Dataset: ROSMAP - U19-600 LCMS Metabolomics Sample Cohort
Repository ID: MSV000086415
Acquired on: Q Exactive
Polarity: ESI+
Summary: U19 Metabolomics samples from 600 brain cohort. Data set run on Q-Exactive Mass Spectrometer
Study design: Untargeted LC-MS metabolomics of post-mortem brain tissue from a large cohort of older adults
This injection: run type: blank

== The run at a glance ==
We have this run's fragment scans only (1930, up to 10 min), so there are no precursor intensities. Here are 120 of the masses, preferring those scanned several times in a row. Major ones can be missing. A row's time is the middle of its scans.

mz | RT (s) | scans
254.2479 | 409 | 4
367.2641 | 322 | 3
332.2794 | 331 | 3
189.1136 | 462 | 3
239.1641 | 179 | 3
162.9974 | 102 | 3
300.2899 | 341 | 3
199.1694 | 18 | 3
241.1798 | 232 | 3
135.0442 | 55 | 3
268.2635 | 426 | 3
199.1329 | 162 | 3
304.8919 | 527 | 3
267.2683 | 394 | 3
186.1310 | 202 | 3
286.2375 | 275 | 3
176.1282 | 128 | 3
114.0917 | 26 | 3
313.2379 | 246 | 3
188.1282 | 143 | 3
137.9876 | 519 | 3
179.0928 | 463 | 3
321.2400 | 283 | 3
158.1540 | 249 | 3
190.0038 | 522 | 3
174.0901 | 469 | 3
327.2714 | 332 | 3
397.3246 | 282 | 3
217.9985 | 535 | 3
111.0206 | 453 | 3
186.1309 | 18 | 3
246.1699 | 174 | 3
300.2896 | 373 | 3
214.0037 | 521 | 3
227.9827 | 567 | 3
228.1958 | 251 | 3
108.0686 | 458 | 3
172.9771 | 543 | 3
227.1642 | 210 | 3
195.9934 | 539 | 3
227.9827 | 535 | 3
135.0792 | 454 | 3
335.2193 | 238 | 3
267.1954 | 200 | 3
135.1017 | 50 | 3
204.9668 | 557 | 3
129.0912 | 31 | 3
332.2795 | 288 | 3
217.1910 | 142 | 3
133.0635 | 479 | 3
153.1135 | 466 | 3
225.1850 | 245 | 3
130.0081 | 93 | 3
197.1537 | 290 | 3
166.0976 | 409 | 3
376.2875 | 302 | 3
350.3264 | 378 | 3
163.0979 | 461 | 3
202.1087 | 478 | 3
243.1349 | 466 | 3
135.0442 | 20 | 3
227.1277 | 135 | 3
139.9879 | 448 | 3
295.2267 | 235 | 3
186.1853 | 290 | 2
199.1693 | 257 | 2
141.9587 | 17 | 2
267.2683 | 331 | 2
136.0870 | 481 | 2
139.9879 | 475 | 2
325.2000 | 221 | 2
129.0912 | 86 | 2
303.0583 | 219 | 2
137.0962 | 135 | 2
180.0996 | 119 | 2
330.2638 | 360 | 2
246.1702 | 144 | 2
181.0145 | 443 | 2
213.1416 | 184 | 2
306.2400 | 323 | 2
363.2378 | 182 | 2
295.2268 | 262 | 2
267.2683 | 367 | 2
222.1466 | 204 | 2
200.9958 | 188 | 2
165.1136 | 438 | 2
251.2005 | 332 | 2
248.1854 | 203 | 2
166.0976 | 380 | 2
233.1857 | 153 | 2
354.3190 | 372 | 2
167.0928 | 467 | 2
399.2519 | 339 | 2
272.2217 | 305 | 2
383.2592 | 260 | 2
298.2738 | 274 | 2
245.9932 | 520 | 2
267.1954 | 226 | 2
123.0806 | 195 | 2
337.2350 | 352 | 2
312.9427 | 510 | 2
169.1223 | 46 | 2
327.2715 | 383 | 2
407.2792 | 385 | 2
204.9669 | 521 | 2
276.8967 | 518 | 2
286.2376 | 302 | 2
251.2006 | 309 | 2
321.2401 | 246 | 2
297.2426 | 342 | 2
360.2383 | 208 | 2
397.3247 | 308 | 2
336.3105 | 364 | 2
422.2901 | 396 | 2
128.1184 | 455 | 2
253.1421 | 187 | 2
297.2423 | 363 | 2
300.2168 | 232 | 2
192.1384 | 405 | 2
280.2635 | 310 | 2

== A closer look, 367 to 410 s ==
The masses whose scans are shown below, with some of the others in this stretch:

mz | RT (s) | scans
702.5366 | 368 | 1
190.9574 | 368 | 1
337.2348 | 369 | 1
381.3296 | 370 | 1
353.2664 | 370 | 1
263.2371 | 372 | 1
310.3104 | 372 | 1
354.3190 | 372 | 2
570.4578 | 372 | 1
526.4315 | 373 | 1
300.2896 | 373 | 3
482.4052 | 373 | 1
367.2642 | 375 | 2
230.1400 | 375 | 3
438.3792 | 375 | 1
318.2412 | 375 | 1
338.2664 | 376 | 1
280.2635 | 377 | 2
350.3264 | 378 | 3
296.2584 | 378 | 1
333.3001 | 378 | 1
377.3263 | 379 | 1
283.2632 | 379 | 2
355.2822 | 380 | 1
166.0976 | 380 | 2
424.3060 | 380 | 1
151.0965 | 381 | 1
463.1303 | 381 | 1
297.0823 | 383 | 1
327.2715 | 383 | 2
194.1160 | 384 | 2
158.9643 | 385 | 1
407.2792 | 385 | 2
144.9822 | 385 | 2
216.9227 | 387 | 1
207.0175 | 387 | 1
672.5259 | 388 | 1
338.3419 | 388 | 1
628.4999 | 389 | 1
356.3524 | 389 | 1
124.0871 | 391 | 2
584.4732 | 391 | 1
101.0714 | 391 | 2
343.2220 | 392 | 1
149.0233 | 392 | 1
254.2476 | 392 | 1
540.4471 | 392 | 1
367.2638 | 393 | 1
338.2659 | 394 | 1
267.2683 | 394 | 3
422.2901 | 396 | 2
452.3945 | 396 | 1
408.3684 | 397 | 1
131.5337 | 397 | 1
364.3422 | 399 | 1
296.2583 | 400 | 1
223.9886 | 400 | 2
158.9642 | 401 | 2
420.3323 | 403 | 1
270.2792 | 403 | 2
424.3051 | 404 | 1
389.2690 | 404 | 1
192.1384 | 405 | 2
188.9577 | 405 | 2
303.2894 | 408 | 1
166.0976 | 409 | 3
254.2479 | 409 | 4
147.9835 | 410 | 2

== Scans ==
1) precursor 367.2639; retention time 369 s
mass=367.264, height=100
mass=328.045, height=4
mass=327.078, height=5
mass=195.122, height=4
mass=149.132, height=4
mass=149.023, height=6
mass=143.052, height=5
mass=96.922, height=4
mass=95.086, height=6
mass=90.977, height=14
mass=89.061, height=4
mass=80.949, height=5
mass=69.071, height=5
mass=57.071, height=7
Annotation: Fragments with one fitting formula: 149.023 C8H5O3+, 95.086 C7H11+. Often a marker: 149.023 (phthalate); isomers are possible.

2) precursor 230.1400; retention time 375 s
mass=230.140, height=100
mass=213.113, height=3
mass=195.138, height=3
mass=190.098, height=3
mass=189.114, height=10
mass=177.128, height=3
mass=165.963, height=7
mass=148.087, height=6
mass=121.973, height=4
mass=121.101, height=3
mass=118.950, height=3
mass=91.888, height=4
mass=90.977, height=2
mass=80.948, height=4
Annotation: Tentative composition C12H16N5+. This scan alone may not settle the call.

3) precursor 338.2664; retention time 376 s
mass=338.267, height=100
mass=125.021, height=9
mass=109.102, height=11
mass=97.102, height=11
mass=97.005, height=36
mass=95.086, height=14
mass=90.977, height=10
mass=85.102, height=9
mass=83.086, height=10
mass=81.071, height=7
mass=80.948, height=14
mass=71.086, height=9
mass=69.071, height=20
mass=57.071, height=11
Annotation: Tentative composition C18H37NNaO3+. Another ion of the same compound would help confirm this. (p = 0.75).
Peak formulas, by exact mass:
  57.071 = C4H9+
  69.071 = C5H9+
  71.086 = C5H11+
  81.071 = C6H9+
  83.086 = C6H11+
  85.102 = C6H13+
  95.086 = C7H11+
  97.102 = C7H13+
  109.102 = C8H13+
  125.021 = C4H6NaO3+
  338.267 = precursor

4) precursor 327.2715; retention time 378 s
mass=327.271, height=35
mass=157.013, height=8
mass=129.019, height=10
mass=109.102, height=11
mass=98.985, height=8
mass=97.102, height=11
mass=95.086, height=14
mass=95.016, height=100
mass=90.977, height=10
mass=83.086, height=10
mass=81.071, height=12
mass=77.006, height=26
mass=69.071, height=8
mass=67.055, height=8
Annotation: Fragments with one fitting formula: 109.102 C8H13+, 97.102 C7H13+, 95.086 C7H11+, 83.086 C6H11+, 81.071 C6H9+, 69.071 C5H9+.

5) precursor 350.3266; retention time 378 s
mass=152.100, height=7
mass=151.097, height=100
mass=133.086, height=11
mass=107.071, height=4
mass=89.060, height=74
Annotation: Tentatively 2-[2-(2-tridecoxyethoxy)ethoxy]ethanol, CCCCCCCCCCCCCOCCOCCOCCO or a related isomer (C19H40O4, [M+NH4]+). (p = 0.50).
Peak formulas, by exact mass:
  107.071 = C4H11O3+
  151.097 = C6H15O4+

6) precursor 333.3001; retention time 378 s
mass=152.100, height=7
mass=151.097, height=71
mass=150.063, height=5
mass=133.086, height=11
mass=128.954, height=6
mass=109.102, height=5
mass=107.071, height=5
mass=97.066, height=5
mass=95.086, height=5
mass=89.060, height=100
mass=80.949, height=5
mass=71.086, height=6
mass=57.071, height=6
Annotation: Comes out with scan 5, and together they fit one molecule, C19H40O4, as [M+NH4]+ there and [M+H]+ here. Tentatively 2-[2-(2-tridecoxyethoxy)ethoxy]ethanol, CCCCCCCCCCCCCOCCOCCOCCO or a related isomer (C19H40O4, [M+H]+). (p = 0.69).
Peak formulas, by exact mass:
  57.071 = C4H9+
  71.086 = C5H11+
  95.086 = C7H11+
  97.066 = C6H9O+
  107.071 = C4H11O3+
  109.102 = C8H13+
  151.097 = C6H15O4+

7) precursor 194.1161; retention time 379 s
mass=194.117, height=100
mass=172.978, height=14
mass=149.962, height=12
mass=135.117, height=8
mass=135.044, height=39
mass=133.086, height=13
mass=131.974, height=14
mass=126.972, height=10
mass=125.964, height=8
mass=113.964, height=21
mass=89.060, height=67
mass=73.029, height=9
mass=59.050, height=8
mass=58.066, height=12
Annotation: Mass differences fit C3H9N to 135.044. Fragments with one fitting formula: 135.117 C10H15+, 133.086 C6H13O3+, 89.060 C4H9O2+, 73.029 C3H5O2+. Often a marker: 133.086 (polyethylene glycol unit), 89.060 (polyethylene glycol unit); isomers are possible.

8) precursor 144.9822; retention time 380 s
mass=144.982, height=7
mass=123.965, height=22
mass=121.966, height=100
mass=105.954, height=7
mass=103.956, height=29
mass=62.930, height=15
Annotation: Reads as inorganic or metal-containing ion. (p = 0.80)

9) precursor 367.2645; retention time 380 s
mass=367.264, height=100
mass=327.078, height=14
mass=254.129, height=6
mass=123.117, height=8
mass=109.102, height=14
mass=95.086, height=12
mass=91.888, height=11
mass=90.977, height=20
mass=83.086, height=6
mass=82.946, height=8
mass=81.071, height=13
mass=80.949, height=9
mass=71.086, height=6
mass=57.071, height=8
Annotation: Fragments with one fitting formula: 123.117 C9H15+, 109.102 C8H13+, 95.086 C7H11+, 81.071 C6H9+.

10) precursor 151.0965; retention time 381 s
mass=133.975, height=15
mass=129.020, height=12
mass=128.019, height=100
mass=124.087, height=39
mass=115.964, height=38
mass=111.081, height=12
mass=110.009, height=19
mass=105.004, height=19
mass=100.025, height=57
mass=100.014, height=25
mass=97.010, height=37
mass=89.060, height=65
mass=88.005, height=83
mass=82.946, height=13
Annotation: Ion formula C6H15O4+; adduct and structure open. Some main peaks are unassigned, so the spectrum may be mixed.

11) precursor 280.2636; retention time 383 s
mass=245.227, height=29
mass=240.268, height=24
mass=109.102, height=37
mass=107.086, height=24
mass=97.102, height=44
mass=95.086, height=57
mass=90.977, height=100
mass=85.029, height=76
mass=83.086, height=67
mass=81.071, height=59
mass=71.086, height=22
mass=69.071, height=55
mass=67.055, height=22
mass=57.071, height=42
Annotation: Ion formula C18H34NO+; adduct and structure open. (p = 0.99).
Peak formulas, by exact mass:
  57.071 = C4H9+
  67.055 = C5H7+
  69.071 = C5H9+
  71.086 = C5H11+
  81.071 = C6H9+
  83.086 = C6H11+
  95.086 = C7H11+
  97.102 = C7H13+
  107.086 = C8H11+
  109.102 = C8H13+
  245.227 = C18H29+ loss of H2O + NH3

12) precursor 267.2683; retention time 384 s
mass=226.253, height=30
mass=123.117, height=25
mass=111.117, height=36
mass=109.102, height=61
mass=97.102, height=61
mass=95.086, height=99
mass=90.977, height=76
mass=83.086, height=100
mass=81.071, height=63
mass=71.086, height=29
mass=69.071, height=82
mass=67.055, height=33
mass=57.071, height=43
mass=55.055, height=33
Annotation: C18H35O+; most likely C18H34O as [M+H]+. No structure assigned. (p = 0.74).
Peak formulas, by exact mass:
  55.055 = C4H7+
  57.071 = C4H9+
  67.055 = C5H7+
  69.071 = C5H9+
  71.086 = C5H11+
  81.071 = C6H9+
  83.086 = C6H11+
  95.086 = C7H11+
  97.102 = C7H13+
  109.102 = C8H13+
  111.117 = C8H15+
  123.117 = C9H15+

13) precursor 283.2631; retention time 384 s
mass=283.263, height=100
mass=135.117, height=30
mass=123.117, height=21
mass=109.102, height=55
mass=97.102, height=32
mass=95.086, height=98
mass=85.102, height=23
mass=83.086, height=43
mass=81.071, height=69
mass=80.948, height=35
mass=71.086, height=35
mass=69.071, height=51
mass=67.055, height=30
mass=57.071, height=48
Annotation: C18H35O2+; most likely C18H34O2 as [M+H]+. No structure assigned. (p = 0.80).
Peak formulas, by exact mass:
  57.071 = C4H9+
  67.055 = C5H7+
  69.071 = C5H9+
  71.086 = C5H11+
  81.071 = C6H9+
  83.086 = C6H11+
  85.102 = C6H13+
  95.086 = C7H11+
  97.102 = C7H13+
  109.102 = C8H13+
  123.117 = C9H15+
  135.117 = C10H15+
  283.263 = precursor

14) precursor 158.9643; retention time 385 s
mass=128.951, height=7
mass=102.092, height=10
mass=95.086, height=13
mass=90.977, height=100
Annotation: Reads as salt cluster ion. (p = 0.80)

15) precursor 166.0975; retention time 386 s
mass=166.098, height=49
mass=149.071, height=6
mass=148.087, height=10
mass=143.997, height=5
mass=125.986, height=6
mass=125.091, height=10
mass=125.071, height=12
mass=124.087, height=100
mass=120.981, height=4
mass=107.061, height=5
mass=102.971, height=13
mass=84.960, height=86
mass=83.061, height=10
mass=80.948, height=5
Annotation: C8H12N3O+; most likely C8H11N3O as [M+H]+. No structure assigned. (p = 0.86).
Structure candidates for C8H11N3O [M+H]+, most likely first:
  N-(2,4-diaminophenyl)acetamide, CC(=O)Nc1ccc(N)cc1N: 0.08
  CC(=O)Nc1cnc(C)nc1C (in silico): 0.05
  N-(2,5-dimethylpyrimidin-4-yl)acetamide, CC(=O)Nc1nc(C)ncc1C (in silico): 0.03
  none of these: 0.84
Peak formulas, by exact mass:
  83.061 = C4H7N2+ loss of C4H5NO
  107.061 = C6H7N2+ loss of C2H5NO
  124.087 = C6H10N3+ loss of C2H2O
  125.071 = C6H9N2O+ loss of C2H3N
  148.087 = C8H10N3+ loss of H2O
  149.071 = C8H9N2O+ loss of NH3
  166.098 = precursor

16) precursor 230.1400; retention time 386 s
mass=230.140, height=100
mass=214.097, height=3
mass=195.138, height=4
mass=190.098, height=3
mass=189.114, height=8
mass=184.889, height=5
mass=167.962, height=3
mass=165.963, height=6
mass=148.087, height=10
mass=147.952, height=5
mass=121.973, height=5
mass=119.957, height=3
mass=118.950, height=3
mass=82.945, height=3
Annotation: Tentative composition C12H16N5+. This scan alone may not settle the call.

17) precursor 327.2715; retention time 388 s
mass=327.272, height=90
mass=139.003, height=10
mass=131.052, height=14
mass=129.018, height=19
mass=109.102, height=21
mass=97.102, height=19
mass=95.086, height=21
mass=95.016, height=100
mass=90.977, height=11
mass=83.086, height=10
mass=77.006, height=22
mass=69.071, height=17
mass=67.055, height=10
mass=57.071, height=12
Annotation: Fragments with one fitting formula: 109.102 C8H13+, 97.102 C7H13+, 95.086 C7H11+, 83.086 C6H11+, 67.055 C5H7+.

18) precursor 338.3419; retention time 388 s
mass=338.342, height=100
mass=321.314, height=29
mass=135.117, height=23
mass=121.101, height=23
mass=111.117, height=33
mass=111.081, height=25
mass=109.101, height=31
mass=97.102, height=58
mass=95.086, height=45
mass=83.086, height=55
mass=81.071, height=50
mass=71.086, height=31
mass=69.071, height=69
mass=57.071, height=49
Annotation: A weak lead: FA 22:1 amide, C22H43NO, [M+H]+. (p = 0.57).
Peak formulas, by exact mass:
  57.071 = C4H9+
  69.071 = C5H9+
  71.086 = C5H11+
  81.071 = C6H9+
  83.086 = C6H11+
  95.086 = C7H11+
  97.102 = C7H13+
  109.101 = C8H13+
  111.081 = C7H11O+
  111.117 = C8H15+
  121.101 = C9H13+
  135.117 = C10H15+
  338.342 = precursor

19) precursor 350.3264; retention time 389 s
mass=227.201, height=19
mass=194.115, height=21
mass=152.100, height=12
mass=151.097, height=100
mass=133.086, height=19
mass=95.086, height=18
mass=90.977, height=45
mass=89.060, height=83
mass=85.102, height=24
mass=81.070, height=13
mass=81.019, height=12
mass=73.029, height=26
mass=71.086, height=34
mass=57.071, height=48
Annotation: Tentatively 2-[2-(2-tridecoxyethoxy)ethoxy]ethanol, CCCCCCCCCCCCCOCCOCCOCCO or a related isomer (C19H40O4, [M+NH4]+). (p = 0.59).
Peak formulas, by exact mass:
  57.071 = C4H9+
  71.086 = C5H11+
  73.029 = C3H5O2+
  81.070 = C6H9+
  85.102 = C6H13+
  95.086 = C7H11+
  151.097 = C6H15O4+

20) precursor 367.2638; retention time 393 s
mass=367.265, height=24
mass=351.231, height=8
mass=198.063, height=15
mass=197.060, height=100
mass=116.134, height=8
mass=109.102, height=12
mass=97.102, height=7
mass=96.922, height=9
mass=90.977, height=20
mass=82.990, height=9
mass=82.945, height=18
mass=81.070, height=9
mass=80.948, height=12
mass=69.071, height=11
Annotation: Fragments with one fitting formula: 109.102 C8H13+, 97.102 C7H13+, 81.070 C6H9+.

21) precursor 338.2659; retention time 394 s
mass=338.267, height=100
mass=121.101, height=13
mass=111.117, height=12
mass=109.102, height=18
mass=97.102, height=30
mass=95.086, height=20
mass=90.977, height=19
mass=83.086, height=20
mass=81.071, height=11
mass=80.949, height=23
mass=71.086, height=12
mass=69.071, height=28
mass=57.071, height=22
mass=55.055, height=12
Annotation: Tentative composition C18H37NNaO3+. Another ion of the same compound would help confirm this. (p = 0.84).
Peak formulas, by exact mass:
  55.055 = C4H7+
  57.071 = C4H9+
  69.071 = C5H9+
  71.086 = C5H11+
  81.071 = C6H9+
  83.086 = C6H11+
  95.086 = C7H11+
  97.102 = C7H13+
  109.102 = C8H13+
  111.117 = C8H15+
  121.101 = C9H13+
  338.267 = precursor

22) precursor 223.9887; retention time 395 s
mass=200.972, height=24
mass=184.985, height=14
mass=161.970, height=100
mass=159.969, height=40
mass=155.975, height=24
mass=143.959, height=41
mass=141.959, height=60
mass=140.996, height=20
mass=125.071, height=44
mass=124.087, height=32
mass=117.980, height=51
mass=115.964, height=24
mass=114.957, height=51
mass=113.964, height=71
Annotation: Reads as inorganic or metal-containing ion. (p = 0.80)

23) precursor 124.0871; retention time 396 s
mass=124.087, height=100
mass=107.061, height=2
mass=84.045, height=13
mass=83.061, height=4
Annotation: C6H10N3+; most likely C6H9N3 as [M+H]+. No structure assigned.

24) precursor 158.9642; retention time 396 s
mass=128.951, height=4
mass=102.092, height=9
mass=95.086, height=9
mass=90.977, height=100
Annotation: Reads as salt cluster ion. (p = 0.80)

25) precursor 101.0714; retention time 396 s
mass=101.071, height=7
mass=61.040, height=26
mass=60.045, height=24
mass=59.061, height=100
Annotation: C4H9N2O+; most likely C4H8N2O as [M+H]+. No structure assigned. (p = 0.80).
Structure candidates for C4H8N2O [M+H]+, most likely first:
  N-(1-aminoethylidene)acetamide, CC(=O)N=C(C)N: 0.20
  N-(methyliminomethyl)acetamide, CN=CNC(C)=O: 0.05
  none of these: 0.75
Peak formulas, by exact mass:
  59.061 = C2H7N2+ loss of C2H2O
  60.045 = C2H6NO+ loss of C2H3N
  101.071 = precursor

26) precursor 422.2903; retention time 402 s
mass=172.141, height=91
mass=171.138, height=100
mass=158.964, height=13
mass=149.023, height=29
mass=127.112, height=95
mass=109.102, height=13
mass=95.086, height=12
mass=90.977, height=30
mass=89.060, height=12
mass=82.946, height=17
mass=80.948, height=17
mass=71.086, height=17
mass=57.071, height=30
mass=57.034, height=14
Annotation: Tentative composition C24H40NO5+. This scan alone may not settle the call. (p = 0.85).
Peak formulas, by exact mass:
  57.034 = C3H5O+
  57.071 = C4H9+
  71.086 = C5H11+
  95.086 = C7H11+
  109.102 = C8H13+
  127.112 = C8H15O+
  149.023 = C8H5O3+
  171.138 = C10H19O2+

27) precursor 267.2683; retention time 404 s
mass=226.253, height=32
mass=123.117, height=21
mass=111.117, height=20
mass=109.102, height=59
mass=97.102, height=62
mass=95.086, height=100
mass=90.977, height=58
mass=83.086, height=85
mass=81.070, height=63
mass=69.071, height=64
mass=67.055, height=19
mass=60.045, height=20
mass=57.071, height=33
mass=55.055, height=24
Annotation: A weak lead: FOH 18:2, C18H34O, [M+H]+. (p = 0.51).
Peak formulas, by exact mass:
  55.055 = C4H7+
  57.071 = C4H9+
  67.055 = C5H7+
  69.071 = C5H9+
  81.070 = C6H9+
  83.086 = C6H11+
  95.086 = C7H11+
  97.102 = C7H13+
  109.102 = C8H13+
  111.117 = C8H15+
  123.117 = C9H15+

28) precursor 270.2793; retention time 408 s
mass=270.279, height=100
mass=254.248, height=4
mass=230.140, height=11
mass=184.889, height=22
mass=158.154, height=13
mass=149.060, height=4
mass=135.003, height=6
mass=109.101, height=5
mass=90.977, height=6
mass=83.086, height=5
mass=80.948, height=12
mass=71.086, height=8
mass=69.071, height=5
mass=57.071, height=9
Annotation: C17H36NO+; most likely C17H35NO as [M+H]+. No structure assigned.

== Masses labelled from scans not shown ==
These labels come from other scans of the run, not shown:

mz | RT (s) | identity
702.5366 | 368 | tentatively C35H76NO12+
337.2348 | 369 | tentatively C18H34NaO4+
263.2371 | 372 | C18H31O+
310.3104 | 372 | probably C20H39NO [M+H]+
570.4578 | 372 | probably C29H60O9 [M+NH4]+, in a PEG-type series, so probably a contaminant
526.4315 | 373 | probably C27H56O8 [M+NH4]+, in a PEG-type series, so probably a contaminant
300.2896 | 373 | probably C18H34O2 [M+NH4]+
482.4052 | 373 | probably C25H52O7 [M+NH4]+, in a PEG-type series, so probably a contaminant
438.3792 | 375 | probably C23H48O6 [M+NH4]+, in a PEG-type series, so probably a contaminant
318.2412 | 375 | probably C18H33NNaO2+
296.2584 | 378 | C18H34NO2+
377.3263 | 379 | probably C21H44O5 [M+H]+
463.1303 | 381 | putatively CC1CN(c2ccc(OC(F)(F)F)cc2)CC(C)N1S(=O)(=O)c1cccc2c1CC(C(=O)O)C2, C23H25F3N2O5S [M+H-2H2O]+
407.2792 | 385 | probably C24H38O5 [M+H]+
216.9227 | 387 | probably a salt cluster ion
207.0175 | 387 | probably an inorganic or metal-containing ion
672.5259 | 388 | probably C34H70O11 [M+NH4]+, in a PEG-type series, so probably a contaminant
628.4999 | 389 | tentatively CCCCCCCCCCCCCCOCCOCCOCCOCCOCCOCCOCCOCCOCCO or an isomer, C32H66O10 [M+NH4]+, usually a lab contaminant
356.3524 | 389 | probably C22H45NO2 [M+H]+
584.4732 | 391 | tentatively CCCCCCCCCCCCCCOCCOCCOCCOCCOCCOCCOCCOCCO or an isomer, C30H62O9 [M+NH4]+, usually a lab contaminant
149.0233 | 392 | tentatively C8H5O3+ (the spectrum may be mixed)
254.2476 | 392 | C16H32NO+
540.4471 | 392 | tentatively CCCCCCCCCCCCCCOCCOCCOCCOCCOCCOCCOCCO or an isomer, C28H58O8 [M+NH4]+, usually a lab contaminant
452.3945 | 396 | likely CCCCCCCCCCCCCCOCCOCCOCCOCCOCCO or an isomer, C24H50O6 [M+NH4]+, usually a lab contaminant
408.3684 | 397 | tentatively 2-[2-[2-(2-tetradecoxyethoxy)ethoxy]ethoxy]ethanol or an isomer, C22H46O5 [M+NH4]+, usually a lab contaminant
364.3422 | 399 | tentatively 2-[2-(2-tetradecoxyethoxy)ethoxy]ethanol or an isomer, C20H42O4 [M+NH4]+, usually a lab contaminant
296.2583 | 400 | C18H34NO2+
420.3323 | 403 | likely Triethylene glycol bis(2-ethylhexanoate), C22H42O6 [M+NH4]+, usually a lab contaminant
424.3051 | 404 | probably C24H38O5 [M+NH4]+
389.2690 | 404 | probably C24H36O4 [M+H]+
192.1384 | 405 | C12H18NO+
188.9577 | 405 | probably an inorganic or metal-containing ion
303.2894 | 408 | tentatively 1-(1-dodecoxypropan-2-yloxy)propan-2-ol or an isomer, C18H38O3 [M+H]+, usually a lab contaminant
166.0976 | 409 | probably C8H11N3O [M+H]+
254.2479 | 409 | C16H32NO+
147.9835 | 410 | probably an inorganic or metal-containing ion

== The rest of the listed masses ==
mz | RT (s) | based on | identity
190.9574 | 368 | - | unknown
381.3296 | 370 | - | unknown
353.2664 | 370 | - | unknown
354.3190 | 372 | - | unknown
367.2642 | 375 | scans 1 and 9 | unknown
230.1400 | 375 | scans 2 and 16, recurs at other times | tentatively C12H16N5+ (perhaps background, or a peak's tail)
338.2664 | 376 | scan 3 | tentatively C18H37NNaO3+
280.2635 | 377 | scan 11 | C18H34NO+
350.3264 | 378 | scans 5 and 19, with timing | probably [M+NH4]+ of the molecule that gives 333.3001 (tentatively 2-[2-(2-tridecoxyethoxy)ethoxy]ethanol or an isomer), usually a lab contaminant
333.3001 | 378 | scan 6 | tentatively 2-[2-(2-tridecoxyethoxy)ethoxy]ethanol or an isomer, C19H40O4 [M+H]+, usually a lab contaminant
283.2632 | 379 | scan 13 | probably C18H34O2 [M+H]+
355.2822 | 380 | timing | probably [M+Na]+ of the molecule that gives 333.3001 (tentatively 2-[2-(2-tridecoxyethoxy)ethoxy]ethanol or an isomer), usually a lab contaminant
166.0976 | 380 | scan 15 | probably C8H11N3O [M+H]+
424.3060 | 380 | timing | probably [M+NH4]+ of the molecule that gives 407.2792 (C24H38O5)
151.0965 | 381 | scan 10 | probably C6H15O4+ (the spectrum may be mixed)
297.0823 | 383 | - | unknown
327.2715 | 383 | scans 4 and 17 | unknown
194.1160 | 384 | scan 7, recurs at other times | unknown (perhaps background, or a peak's tail)
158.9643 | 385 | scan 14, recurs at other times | probably a salt cluster ion (perhaps background, or a peak's tail)
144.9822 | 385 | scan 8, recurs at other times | probably an inorganic or metal-containing ion (perhaps background, or a peak's tail)
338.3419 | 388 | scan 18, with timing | tentatively FA 22:1 amide, C22H43NO [M+H]+, usually a lab contaminant, though it may just be [M+H-H2O]+ of the molecule that gives 356.3524 (C22H45NO2)
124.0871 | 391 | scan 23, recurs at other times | probably C6H9N3 [M+H]+ (perhaps background, or a peak's tail)
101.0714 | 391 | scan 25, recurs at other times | probably C4H8N2O [M+H]+ (perhaps background, or a peak's tail)
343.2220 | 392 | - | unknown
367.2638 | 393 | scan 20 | unknown
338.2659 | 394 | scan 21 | tentatively C18H37NNaO3+
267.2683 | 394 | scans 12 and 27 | tentatively FOH 18:2, C18H34O [M+H]+
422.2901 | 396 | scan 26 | tentatively C24H40NO5+
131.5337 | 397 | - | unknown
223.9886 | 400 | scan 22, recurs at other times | probably an inorganic or metal-containing ion (perhaps background, or a peak's tail)
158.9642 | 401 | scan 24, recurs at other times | probably a salt cluster ion (perhaps background, or a peak's tail)
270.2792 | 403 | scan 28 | probably C17H35NO [M+H]+

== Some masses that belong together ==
- At 378 s, 3 masses probably come from one molecule, tentatively 2-[2-(2-tridecoxyethoxy)ethoxy]ethanol or an isomer (C19H40O4), usually a lab contaminant: 333.3001 [M+H]+, 355.2822 [M+Na]+ and 350.3264 [M+NH4]+.
- At 385 s, 2 masses probably come from one molecule, C24H38O5: 407.2792 [M+H]+ and 424.3060 [M+NH4]+.